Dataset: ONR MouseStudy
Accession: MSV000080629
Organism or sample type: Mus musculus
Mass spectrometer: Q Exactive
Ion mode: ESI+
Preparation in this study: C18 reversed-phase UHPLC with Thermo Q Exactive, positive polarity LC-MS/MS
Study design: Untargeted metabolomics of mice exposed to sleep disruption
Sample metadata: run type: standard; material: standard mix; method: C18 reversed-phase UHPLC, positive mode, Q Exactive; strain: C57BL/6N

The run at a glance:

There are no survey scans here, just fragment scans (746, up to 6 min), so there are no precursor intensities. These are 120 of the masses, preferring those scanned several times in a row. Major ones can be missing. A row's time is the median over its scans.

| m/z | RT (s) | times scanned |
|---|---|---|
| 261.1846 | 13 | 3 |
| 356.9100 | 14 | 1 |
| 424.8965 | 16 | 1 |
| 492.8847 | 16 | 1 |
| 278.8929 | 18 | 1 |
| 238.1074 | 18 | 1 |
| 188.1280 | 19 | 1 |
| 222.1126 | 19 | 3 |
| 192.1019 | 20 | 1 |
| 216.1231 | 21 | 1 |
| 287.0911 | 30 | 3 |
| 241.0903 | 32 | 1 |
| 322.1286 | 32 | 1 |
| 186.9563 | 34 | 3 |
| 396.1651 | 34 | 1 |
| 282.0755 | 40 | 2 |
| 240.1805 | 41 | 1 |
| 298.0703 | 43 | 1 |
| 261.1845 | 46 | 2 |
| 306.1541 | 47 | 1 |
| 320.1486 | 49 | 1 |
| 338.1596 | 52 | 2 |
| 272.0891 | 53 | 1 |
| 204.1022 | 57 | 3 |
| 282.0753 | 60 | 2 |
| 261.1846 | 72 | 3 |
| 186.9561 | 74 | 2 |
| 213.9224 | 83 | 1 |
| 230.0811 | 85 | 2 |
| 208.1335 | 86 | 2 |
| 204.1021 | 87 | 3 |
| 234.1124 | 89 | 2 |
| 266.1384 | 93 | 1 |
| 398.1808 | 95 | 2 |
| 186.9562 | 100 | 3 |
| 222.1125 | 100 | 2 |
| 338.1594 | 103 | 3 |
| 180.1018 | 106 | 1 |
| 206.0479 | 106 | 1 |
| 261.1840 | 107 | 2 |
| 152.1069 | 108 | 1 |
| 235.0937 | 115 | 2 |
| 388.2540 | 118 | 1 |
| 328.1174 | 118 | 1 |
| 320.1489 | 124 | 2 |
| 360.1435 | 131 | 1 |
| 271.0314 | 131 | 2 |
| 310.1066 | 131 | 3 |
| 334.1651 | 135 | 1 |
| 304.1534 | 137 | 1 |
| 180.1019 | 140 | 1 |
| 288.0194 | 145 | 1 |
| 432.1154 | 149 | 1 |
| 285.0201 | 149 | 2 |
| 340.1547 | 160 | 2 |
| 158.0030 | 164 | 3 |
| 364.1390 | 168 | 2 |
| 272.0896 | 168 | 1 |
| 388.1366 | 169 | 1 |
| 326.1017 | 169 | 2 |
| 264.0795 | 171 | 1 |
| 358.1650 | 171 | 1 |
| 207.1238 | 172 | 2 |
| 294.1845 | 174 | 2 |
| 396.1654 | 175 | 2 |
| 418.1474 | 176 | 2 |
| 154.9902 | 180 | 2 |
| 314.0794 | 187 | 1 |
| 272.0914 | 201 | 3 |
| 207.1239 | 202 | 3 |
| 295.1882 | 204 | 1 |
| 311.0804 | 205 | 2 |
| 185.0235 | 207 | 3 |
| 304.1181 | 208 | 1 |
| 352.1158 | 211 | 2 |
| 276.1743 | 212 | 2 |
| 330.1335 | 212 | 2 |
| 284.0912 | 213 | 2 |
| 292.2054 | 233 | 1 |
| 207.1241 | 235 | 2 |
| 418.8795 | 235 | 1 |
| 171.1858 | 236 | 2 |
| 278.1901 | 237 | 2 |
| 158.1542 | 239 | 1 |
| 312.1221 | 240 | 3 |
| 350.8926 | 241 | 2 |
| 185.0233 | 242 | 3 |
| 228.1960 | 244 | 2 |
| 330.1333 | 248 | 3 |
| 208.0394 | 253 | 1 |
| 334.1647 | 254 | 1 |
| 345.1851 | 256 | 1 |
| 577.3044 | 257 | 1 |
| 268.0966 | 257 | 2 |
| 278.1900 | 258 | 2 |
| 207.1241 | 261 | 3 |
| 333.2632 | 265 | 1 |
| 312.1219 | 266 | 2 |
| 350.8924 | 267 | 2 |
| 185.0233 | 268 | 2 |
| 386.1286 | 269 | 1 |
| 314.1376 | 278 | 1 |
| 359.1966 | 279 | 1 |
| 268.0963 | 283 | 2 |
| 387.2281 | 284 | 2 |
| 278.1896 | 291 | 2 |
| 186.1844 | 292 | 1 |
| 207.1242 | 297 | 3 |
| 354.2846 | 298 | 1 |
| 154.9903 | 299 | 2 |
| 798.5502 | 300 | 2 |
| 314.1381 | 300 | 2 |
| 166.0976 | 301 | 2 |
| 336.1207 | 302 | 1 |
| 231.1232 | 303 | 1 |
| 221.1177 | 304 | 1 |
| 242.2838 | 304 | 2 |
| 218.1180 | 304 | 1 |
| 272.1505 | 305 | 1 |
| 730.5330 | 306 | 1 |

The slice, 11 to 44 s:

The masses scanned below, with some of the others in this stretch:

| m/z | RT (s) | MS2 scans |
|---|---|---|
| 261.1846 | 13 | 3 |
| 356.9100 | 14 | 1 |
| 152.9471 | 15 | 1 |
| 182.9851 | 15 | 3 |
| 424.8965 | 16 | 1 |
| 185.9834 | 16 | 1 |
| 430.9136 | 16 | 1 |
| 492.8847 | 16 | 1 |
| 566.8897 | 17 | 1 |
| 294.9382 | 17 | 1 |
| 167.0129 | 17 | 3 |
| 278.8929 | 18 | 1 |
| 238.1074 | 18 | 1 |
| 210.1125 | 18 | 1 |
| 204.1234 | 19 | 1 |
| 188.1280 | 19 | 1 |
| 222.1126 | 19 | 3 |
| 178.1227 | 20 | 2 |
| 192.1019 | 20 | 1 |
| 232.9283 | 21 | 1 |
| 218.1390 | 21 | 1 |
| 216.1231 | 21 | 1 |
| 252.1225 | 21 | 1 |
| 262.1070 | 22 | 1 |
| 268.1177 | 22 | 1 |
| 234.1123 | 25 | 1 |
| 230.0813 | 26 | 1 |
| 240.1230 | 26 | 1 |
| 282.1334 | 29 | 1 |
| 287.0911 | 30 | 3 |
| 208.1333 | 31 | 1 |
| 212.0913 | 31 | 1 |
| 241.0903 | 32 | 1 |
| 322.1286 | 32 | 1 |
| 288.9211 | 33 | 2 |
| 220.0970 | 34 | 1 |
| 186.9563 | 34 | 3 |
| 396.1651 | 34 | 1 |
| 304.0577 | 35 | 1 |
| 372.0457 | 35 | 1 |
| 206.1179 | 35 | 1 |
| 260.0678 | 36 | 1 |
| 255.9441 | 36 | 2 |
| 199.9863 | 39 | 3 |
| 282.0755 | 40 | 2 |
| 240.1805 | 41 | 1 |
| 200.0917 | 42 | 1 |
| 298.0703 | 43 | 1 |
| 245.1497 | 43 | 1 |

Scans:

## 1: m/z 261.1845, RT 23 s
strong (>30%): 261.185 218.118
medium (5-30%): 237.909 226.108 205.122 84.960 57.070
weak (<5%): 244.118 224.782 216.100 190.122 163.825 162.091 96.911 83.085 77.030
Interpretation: Best ion formula, uncertain: C17H25O2+. A better scan would help confirm this.

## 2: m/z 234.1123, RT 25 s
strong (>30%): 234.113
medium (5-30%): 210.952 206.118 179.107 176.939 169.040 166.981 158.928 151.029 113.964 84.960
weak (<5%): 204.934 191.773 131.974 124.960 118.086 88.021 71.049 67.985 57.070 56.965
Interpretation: Best ion formula, uncertain: C13H16NO3+. Another ion of the same compound would help confirm this.

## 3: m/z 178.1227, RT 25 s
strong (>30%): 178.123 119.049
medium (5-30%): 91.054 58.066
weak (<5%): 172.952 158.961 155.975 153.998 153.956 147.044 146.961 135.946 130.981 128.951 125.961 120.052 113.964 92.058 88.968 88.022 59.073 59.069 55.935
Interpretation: [M]+ of C11H16NO, probably trimethyl(phenacyl)azanium, C[N+](C)(C)CC(=O)c1ccccc1. A better scan would help confirm this. Estimated probability 0.72.
Possible structures for C11H16NO [M]+ (probability): trimethyl(phenacyl)azanium, C[N+](C)(C)CC(=O)c1ccccc1: 72%; none of these: 28%
Peak assignments: 178.123 = precursor; 119.049 = C8H7O+ from *CC(=O)c1ccccc1; 91.054 = C7H7+ (loss of C4H9NO); 58.066 = C3H8N+ dimethyliminium

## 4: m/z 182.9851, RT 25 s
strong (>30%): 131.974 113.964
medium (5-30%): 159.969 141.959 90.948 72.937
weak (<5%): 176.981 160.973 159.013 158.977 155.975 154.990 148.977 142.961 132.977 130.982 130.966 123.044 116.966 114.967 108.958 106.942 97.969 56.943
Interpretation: Likely inorganic or metal-containing ion. Estimated probability 0.80.

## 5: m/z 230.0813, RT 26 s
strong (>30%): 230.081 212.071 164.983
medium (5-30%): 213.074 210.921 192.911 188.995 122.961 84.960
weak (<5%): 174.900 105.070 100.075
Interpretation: Best ion formula, uncertain: C13H12NO3+. A better scan would help confirm this.

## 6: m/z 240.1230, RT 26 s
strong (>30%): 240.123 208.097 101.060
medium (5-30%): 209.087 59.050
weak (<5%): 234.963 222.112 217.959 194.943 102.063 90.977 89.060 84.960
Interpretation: Ion C12H18NO4+, likely [M+H]+ of C12H17NO4; structure open. A better scan would help confirm this. Estimated probability 0.86.
Possible structures for C12H17NO4 [M+H]+ (probability): CN=CC1=C(O)CC(C)(C)C(C(=O)OC)C1=O: 7%; COC(=O)C1C(=O)C(C(C)=N)=C(O)CC1(C)C: 3%; none of these: 90%
Peak assignments: 240.123 = precursor; 208.097 = C11H14NO3+ (loss of CH4O); 101.060 = C5H9O2+; 89.060 = C4H9O2+; 59.050 = C3H7O+

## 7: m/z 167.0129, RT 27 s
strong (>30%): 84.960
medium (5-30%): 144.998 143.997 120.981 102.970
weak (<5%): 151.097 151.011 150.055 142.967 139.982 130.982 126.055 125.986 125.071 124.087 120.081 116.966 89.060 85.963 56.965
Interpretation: Likely inorganic or metal-containing ion. Estimated probability 0.80.

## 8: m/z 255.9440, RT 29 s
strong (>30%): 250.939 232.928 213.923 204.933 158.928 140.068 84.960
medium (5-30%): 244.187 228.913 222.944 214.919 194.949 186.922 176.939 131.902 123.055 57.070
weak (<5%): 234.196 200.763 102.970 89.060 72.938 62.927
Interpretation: Likely inorganic or metal-containing ion. Estimated probability 0.80.

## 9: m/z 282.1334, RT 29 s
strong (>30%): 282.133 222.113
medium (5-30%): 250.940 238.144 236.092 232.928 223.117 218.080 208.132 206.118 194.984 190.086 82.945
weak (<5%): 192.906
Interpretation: Ion C14H20NO5+, likely [M+H]+ of C14H19NO5; structure open. Estimated probability 0.78.
Possible structures for C14H19NO5 [M+H]+ (probability): CCN(C)c1ccc(C(O)(C(=O)OC)C(=O)OC)cc1: 27%; none of these: 73%
Peak assignments: 282.133 = precursor; 238.144 = C13H20NO3+ (loss of CO2); 236.092 = C12H14NO4+ (loss of C2H6O); 222.113 = C12H16NO3+ (loss of C2H4O2); 218.080 = C12H12NO3+; 208.132 = C12H18NO2+ (loss of C2H2O3); 206.118 = C12H16NO2+ (loss of C2H4O3); 190.086 = C11H12NO2+ (loss of C3H8O3)

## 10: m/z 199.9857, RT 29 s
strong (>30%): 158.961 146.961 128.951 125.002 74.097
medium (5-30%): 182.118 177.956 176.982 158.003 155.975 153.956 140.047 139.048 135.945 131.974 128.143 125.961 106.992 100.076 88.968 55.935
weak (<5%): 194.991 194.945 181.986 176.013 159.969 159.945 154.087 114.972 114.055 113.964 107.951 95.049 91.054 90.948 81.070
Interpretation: Likely inorganic or metal-containing ion. Estimated probability 0.80.

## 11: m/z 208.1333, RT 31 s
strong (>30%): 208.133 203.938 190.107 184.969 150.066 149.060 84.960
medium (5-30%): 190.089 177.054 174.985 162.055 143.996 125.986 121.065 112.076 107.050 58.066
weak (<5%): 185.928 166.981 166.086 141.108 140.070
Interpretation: Best ion formula, uncertain: C12H18NO2+.

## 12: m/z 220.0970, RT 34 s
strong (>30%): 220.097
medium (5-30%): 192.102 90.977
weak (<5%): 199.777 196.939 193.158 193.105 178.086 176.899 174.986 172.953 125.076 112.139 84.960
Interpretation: Best ion formula, uncertain: C12H14NO3+. A better scan would help confirm this.

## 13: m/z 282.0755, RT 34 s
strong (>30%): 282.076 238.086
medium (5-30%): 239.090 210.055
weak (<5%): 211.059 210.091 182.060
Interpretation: Ion C16H12NO4+, likely [M+H]+ of C16H11NO4; structure open. Estimated probability 0.82.
Peak assignments: 282.076 = precursor; 238.086 = C15H12NO2+ (loss of CO2); 210.091 = C14H12NO+ (loss of C2O3); 210.055 = C13H8NO2+ (loss of C3H4O2)

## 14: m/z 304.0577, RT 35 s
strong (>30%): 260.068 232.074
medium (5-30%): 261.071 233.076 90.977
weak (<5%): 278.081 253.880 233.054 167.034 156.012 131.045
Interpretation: Comes out with scan 13, and together they fit one molecule, C16H11NO4, as [M+H]+ there and [M+Na]+ here. That would make the ion C16H11NNaO4+.
Possible structures for C16H11NO4 [M+Na]+ (probability): O=C(O)C(=O)N1c2ccccc2CC(=O)c2ccccc21 (in silico): 6%; O=C(O)C(=O)N1c2ccccc2C2OC2c2ccccc21 (in silico): 4%; none of these: 90%
Peak assignments: 260.068 = C15H11NNaO2+ (loss of CO2); 232.074 = C14H11NNaO+ (loss of C2O3)

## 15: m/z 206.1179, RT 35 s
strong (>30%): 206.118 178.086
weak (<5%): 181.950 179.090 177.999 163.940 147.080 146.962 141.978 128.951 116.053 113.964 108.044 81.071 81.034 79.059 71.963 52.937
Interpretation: Best ion formula, uncertain: C12H16NO2+. Estimated probability 0.68.
Peak assignments: 206.118 = precursor; 178.086 = C10H12NO2+ (loss of C2H4); 147.080 = C10H11O+ (loss of C2H5NO)

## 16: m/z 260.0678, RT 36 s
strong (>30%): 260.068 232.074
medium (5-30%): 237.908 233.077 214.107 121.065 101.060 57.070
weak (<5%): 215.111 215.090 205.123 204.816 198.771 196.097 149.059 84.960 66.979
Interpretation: Mass differences fit CO to 232.074. Low-mass fragments fit 57.070 C4H9+. Ranked ion formulas (unconfirmed): C10H15NO5P+, score 0.32. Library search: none.

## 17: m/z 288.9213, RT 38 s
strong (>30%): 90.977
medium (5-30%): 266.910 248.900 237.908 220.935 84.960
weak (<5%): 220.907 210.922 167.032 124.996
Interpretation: Likely inorganic or metal-containing ion. Estimated probability 0.80.

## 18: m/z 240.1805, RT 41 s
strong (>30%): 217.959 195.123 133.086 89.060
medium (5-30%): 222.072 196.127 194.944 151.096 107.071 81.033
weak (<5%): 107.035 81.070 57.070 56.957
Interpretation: Ion C10H26NO5+, likely [M+NH4]+ of C10H22O5; structure open. Estimated probability 0.77. Likely class: Organooxygen compounds.
Possible structures for C10H22O5 [M+NH4]+ (probability): 3,6,9,12-Tetraoxatetradecan-1-ol, CCOCCOCCOCCOCCO: 48%; none of these: 52%
Peak assignments: 195.123 = C8H19O5+ (loss of C2H7N); 151.096 = C6H15O4+ (loss of C4H11NO); 107.071 = C4H11O3+; 89.060 = C4H9O2+; 81.070 = C6H9+; 81.033 = C5H5O+; 57.070 = C4H9+

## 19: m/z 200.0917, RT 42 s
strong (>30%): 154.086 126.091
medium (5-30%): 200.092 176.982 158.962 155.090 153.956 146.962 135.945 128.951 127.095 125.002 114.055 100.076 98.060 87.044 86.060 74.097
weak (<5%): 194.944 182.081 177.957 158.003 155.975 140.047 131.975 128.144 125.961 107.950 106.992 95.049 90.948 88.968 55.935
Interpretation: Ion C9H14NO4+, likely [M+H]+ of C9H13NO4; structure open. Estimated probability 0.75.
Possible structures for C9H13NO4 [M+H]+ (probability): 4-(2,6-dioxopiperidin-1-yl)butanoic acid, O=C(O)CCCN1C(=O)CCCC1=O: 13%; none of these: 87%
Peak assignments: 200.092 = precursor; 154.086 = C8H12NO2+ (loss of CH2O2); 126.091 = C7H12NO+ (loss of C2H2O3); 114.055 = C5H8NO2+ (loss of C4H6O2); 100.076 = C5H10NO+; 98.060 = C5H8NO+; 87.044 = C4H7O2+; 86.060 = C4H8NO+

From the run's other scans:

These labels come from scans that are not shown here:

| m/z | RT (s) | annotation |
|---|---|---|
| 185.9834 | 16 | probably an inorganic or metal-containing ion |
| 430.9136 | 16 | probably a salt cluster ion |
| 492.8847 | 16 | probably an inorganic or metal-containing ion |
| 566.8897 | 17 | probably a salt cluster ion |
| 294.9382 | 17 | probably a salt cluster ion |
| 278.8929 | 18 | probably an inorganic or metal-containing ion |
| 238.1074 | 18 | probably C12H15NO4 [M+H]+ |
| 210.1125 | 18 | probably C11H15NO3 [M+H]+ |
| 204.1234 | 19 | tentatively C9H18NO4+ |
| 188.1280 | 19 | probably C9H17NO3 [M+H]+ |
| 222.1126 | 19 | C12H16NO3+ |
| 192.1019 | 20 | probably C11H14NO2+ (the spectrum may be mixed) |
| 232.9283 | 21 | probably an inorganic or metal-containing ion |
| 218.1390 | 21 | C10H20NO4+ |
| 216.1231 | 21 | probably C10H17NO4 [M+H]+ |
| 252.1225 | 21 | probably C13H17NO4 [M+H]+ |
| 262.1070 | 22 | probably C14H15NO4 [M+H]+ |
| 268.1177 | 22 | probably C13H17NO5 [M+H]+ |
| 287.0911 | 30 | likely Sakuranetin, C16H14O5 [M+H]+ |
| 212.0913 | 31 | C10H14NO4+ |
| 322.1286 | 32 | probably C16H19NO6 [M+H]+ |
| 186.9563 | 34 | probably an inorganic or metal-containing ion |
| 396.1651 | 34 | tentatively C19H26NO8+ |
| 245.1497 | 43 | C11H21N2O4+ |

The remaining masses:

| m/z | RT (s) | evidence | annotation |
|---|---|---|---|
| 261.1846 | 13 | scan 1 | tentatively C17H25O2+ |
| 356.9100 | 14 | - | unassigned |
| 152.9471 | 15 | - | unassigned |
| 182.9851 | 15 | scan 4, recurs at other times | probably an inorganic or metal-containing ion (perhaps background, or a peak's tail) |
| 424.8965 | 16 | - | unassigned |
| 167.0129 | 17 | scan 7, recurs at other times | probably an inorganic or metal-containing ion (perhaps background, or a peak's tail) |
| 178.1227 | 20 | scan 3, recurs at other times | likely trimethyl(phenacyl)azanium, C11H16NO [M]+ (perhaps background, or a peak's tail) |
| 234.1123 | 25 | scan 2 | tentatively C13H16NO3+ |
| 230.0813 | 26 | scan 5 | tentatively C13H12NO3+ |
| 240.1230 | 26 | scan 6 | probably C12H17NO4 [M+H]+ |
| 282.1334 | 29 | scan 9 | probably C14H19NO5 [M+H]+ |
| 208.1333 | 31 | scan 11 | tentatively C12H18NO2+ |
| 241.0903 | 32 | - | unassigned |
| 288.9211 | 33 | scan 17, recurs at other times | probably an inorganic or metal-containing ion (perhaps background, or a peak's tail) |
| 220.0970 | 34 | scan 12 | tentatively C12H14NO3+ |
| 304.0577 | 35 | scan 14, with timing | probably [M+Na]+ of the molecule that gives 282.0755 (C16H11NO4) |
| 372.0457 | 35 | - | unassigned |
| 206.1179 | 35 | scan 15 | tentatively C12H16NO2+ |
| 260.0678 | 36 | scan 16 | unassigned |
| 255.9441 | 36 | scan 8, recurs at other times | probably an inorganic or metal-containing ion (perhaps background, or a peak's tail) |
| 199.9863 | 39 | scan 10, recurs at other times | probably an inorganic or metal-containing ion (perhaps background, or a peak's tail) |
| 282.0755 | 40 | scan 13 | probably C16H11NO4 [M+H]+ |
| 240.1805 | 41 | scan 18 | probably C10H22O5 [M+NH4]+ |
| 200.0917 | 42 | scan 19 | probably C9H13NO4 [M+H]+ |
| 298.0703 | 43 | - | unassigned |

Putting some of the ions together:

- At 40 s, 2 masses probably come from one molecule, C16H11NO4: 282.0755 [M+H]+ and 304.0577 [M+Na]+.